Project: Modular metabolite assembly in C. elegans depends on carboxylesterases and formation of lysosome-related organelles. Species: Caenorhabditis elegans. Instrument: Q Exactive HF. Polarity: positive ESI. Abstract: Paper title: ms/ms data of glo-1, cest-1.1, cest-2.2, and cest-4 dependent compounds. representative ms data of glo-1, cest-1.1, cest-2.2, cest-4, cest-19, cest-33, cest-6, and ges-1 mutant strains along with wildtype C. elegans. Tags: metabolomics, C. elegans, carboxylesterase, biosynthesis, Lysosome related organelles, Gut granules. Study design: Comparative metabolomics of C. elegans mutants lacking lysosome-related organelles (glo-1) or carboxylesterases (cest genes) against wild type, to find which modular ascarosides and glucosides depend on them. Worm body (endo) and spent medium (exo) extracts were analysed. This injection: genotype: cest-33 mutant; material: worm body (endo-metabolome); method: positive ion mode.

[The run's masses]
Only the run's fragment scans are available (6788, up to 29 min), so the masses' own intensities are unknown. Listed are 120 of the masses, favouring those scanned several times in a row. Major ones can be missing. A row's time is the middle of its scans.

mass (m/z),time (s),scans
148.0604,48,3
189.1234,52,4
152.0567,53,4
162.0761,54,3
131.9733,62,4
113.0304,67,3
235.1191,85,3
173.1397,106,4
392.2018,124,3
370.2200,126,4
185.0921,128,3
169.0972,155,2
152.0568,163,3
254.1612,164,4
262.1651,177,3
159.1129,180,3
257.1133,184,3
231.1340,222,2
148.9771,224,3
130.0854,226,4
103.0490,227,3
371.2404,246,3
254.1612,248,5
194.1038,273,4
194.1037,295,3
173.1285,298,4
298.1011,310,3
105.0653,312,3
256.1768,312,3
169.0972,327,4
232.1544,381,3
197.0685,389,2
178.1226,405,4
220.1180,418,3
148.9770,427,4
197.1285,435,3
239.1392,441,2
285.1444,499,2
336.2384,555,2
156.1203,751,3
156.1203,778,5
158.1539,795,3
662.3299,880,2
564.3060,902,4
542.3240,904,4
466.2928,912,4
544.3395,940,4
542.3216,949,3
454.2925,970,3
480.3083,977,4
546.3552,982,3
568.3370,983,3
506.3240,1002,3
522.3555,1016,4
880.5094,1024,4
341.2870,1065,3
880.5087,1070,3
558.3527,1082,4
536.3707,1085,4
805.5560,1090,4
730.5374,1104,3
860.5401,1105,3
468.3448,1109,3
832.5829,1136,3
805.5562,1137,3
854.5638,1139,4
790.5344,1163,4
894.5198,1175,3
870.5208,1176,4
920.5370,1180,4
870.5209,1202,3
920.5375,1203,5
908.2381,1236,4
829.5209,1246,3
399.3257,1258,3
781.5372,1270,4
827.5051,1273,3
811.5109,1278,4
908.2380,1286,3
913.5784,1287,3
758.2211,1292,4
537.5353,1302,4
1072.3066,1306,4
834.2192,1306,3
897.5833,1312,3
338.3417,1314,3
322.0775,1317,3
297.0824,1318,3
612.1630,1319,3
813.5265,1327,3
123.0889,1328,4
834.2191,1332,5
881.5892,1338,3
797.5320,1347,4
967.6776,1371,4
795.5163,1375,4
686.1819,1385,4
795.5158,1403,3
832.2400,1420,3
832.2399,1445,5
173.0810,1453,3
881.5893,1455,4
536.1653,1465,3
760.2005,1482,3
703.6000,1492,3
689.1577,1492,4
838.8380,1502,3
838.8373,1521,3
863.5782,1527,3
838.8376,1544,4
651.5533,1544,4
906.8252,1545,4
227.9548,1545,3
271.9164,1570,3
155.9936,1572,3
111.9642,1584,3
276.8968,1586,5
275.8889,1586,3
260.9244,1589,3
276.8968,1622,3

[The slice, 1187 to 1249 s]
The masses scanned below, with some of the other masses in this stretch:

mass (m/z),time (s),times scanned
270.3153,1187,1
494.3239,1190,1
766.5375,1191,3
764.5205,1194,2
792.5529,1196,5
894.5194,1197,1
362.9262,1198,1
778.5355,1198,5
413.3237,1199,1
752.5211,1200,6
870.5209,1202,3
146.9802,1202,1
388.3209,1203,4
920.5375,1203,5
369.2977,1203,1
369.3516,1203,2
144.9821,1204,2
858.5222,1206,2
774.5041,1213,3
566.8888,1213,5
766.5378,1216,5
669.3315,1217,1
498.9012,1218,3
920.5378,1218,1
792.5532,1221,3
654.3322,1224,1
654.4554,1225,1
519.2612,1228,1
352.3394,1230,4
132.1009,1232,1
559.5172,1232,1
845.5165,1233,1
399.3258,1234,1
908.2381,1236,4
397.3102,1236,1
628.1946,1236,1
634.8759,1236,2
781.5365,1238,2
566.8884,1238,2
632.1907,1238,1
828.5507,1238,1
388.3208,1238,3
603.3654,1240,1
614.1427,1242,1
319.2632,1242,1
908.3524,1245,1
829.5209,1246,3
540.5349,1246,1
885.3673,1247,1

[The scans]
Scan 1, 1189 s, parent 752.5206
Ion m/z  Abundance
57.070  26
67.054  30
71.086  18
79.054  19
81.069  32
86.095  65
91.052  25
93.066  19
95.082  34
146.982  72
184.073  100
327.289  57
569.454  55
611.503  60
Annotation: Ion formula probably C42H75NO8P+. Class: Glycerophospholipids. A better scan would help confirm this.
Assigned peaks:
57.070 = C4H9+
67.054 = C5H7+
71.086 = C5H11+
79.054 = C6H7+
81.069 = C6H9+
86.095 = C5H12N+
327.289 = C23H37N+•
569.454 = C37H61O4+

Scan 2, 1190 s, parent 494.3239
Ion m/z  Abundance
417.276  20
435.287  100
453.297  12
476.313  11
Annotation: Tentative formulas, best first: C29H45NNaO4+, score 0.13. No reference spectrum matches.

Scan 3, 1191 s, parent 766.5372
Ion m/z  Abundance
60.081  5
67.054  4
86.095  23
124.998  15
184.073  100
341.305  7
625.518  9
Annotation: Ion formula C43H77NO8P+; adduct and structure open. A better scan would help confirm this.

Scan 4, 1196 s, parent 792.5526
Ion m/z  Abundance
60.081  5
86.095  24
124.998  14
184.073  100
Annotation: Ion formula C45H79NO8P+; adduct and structure open. This ion alone may not settle the call.

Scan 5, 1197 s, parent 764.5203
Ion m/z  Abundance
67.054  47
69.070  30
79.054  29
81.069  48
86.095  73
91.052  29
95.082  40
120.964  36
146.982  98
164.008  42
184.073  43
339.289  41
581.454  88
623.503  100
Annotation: Ion formula probably C43H75NO8P+. Class: Glycerophospholipids. A better scan would help confirm this.
Assigned peaks:
67.054 = C5H7+
69.070 = C5H9+
79.054 = C6H7+
81.069 = C6H9+
86.095 = C5H12N+
339.289 = C24H37N+•
581.454 = C38H61O4+

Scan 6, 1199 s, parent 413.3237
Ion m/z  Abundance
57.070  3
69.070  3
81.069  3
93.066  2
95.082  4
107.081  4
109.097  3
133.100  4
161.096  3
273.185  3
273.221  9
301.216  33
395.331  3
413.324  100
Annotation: Low-mass fragments fit 133.100 C10H13+, 107.081 C3H11N2O2+, 81.069 C6H9+. No formula scored well. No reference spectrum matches.

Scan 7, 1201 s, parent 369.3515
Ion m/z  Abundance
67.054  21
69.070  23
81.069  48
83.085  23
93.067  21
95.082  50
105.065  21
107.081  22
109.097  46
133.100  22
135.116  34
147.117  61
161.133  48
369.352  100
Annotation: Low-mass fragments fit 135.116 C10H15+, 133.100 C10H13+, 107.081 C3H11N2O2+, 105.065 C3H9N2O2+, 83.085 C6H11+, 81.069 C6H9+. No formula scored well. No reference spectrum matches.

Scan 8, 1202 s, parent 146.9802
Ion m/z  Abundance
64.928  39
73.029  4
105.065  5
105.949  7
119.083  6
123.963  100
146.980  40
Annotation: Likely inorganic or metal-containing ion.

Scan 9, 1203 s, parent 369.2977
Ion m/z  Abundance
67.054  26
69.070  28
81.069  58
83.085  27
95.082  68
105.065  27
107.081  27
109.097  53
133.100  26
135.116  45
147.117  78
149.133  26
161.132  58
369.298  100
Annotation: Low-mass fragments fit 135.116 C10H15+, 133.100 C10H13+, 107.081 C3H11N2O2+, 105.065 C3H9N2O2+, 83.085 C6H11+, 81.069 C6H9+. No formula scored well. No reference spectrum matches.

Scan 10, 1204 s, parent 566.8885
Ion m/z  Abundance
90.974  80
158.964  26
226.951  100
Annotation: Likely salt cluster ion.

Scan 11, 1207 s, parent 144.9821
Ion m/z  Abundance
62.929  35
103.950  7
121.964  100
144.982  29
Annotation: Likely inorganic or metal-containing ion.

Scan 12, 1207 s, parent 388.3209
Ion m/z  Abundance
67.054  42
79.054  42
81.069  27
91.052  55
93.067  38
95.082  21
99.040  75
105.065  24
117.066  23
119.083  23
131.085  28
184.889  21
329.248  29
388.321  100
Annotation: Low-mass fragments fit 131.085 C10H11+, 105.065 C3H9N2O2+, 81.069 C6H9+. No formula scored well. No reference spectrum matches.

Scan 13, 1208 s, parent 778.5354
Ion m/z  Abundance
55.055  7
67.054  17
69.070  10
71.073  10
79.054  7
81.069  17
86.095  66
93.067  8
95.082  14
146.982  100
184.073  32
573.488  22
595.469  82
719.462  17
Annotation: Ion formula C42H78NNaO8P+; adduct and structure open. Class: Glycerophospholipids.
Assigned peaks:
55.055 = C4H7+
67.054 = C5H7+
69.070 = C5H9+
79.054 = C6H7+
81.069 = C6H9+
86.095 = C5H12N+
573.488 = C40H63NO+•
595.469 = C39H63O4+

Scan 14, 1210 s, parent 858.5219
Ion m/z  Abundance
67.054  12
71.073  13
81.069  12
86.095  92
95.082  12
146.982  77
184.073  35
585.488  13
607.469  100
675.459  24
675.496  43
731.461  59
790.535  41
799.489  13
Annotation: Low-mass fragments fit 81.069 C6H9+. No formula scored well. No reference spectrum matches.

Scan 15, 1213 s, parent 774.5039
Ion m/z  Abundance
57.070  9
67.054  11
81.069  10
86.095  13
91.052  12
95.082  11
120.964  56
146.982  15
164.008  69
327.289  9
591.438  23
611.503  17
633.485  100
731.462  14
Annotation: Ion formula probably C42H74NNaO8P+.

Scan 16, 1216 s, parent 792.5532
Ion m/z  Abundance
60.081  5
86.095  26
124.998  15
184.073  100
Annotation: Ion formula C45H79NO8P+; adduct and structure open. This ion alone may not settle the call.

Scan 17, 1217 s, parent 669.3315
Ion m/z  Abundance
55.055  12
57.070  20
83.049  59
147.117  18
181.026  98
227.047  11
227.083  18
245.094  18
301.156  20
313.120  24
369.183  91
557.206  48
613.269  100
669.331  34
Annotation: Low-mass fragments fit 83.049 C5H7O+. No formula scored well. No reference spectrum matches.

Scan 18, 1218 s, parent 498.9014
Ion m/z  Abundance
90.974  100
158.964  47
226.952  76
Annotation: Likely salt cluster ion.

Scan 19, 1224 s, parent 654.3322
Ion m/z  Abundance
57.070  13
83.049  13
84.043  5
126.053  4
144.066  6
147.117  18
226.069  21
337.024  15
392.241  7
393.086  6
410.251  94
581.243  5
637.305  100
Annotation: Ion formula probably C33H54NO8P2+. This spectrum alone may not be enough to confirm it.

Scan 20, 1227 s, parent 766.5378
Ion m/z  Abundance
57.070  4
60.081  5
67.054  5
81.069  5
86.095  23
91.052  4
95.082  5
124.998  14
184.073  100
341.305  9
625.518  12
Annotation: Ion formula C43H77NO8P+; adduct and structure open. A better scan would help confirm this.

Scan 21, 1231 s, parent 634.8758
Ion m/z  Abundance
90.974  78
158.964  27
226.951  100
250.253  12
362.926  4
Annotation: Likely salt cluster ion.

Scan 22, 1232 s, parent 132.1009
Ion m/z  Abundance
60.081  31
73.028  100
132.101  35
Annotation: Likely formula C6H13NO2 ([M+H]+, ion C6H14NO2+).
Assigned peaks:
60.081 = C3H10N+
73.028 = C3H5O2+
132.101 = C6H14NO2+ (precursor)

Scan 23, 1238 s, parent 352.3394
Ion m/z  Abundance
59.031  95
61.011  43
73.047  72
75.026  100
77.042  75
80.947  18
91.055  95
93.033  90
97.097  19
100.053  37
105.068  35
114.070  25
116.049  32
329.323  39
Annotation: Low-mass fragments fit 93.033 C6H5O+. No formula scored well. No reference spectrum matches.

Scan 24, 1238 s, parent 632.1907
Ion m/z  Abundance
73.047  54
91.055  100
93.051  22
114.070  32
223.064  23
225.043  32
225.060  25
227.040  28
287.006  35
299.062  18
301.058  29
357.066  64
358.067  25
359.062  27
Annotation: No formula scored well. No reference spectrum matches.

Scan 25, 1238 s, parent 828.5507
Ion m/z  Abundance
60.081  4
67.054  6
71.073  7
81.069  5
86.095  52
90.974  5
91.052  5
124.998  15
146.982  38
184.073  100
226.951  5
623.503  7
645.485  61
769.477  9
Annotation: Ion formula probably C46H80NNaO8P+. Class: Glycerophospholipids.
Assigned peaks:
60.081 = C3H10N+
67.054 = C5H7+
81.069 = C6H9+
86.095 = C5H12N+
146.982 = C2H5NaO4P+
645.485 = C43H65O4+

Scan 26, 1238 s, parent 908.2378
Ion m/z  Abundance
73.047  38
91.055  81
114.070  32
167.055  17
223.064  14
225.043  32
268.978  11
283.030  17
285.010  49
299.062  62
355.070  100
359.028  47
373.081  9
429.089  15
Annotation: Likely siloxane background ion.

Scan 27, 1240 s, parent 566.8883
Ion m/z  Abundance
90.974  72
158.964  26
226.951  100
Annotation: Likely salt cluster ion.

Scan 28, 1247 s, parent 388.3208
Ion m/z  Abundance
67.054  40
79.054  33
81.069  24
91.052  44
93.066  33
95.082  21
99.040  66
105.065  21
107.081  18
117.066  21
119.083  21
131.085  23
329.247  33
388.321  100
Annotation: Low-mass fragments fit 131.085 C10H11+, 107.081 C3H11N2O2+, 105.065 C3H9N2O2+, 81.069 C6H9+. No formula scored well. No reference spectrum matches.

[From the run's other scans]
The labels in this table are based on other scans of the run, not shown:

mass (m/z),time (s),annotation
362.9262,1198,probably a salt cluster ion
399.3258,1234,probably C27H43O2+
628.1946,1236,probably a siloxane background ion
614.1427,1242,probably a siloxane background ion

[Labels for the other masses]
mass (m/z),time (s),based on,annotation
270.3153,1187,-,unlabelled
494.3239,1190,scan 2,unlabelled
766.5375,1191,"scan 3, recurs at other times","probably C43H77NO8P+ (perhaps background, or a peak's tail)"
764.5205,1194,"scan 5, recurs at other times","tentatively C43H75NO8P+ (perhaps background, or a peak's tail)"
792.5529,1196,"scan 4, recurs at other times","probably C45H79NO8P+ (perhaps background, or a peak's tail)"
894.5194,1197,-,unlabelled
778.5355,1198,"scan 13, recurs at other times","C42H78NNaO8P+ (perhaps background, or a peak's tail)"
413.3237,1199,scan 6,unlabelled
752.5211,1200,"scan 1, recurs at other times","tentatively C42H75NO8P+ (perhaps background, or a peak's tail)"
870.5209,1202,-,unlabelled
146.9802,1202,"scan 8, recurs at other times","probably an inorganic or metal-containing ion (perhaps background, or a peak's tail)"
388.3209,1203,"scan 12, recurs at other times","unlabelled (perhaps background, or a peak's tail)"
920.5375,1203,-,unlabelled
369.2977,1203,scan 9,unlabelled
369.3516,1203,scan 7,unlabelled
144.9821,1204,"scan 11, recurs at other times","probably an inorganic or metal-containing ion (perhaps background, or a peak's tail)"
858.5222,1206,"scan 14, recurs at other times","unlabelled (perhaps background, or a peak's tail)"
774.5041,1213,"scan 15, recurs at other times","tentatively C42H74NNaO8P+ (perhaps background, or a peak's tail)"
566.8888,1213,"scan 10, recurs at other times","probably a salt cluster ion (perhaps background, or a peak's tail)"
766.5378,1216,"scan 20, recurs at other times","probably C43H77NO8P+ (perhaps background, or a peak's tail)"
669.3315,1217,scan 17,unlabelled
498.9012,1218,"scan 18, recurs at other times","probably a salt cluster ion (perhaps background, or a peak's tail)"
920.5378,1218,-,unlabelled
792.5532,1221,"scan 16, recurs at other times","probably C45H79NO8P+ (perhaps background, or a peak's tail)"
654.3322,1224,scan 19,tentatively C33H54NO8P2+
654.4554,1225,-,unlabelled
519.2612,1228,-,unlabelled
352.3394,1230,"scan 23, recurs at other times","unlabelled (perhaps background, or a peak's tail)"
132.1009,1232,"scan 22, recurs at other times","probably C6H13NO2 [M+H]+ (perhaps background, or a peak's tail)"
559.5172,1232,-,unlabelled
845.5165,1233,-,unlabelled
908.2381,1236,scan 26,probably a siloxane background ion
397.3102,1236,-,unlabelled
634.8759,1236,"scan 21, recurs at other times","probably a salt cluster ion (perhaps background, or a peak's tail)"
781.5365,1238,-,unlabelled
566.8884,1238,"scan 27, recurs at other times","probably a salt cluster ion (perhaps background, or a peak's tail)"
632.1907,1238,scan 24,unlabelled
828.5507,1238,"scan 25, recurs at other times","tentatively C46H80NNaO8P+ (perhaps background, or a peak's tail)"
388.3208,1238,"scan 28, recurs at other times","unlabelled (perhaps background, or a peak's tail)"
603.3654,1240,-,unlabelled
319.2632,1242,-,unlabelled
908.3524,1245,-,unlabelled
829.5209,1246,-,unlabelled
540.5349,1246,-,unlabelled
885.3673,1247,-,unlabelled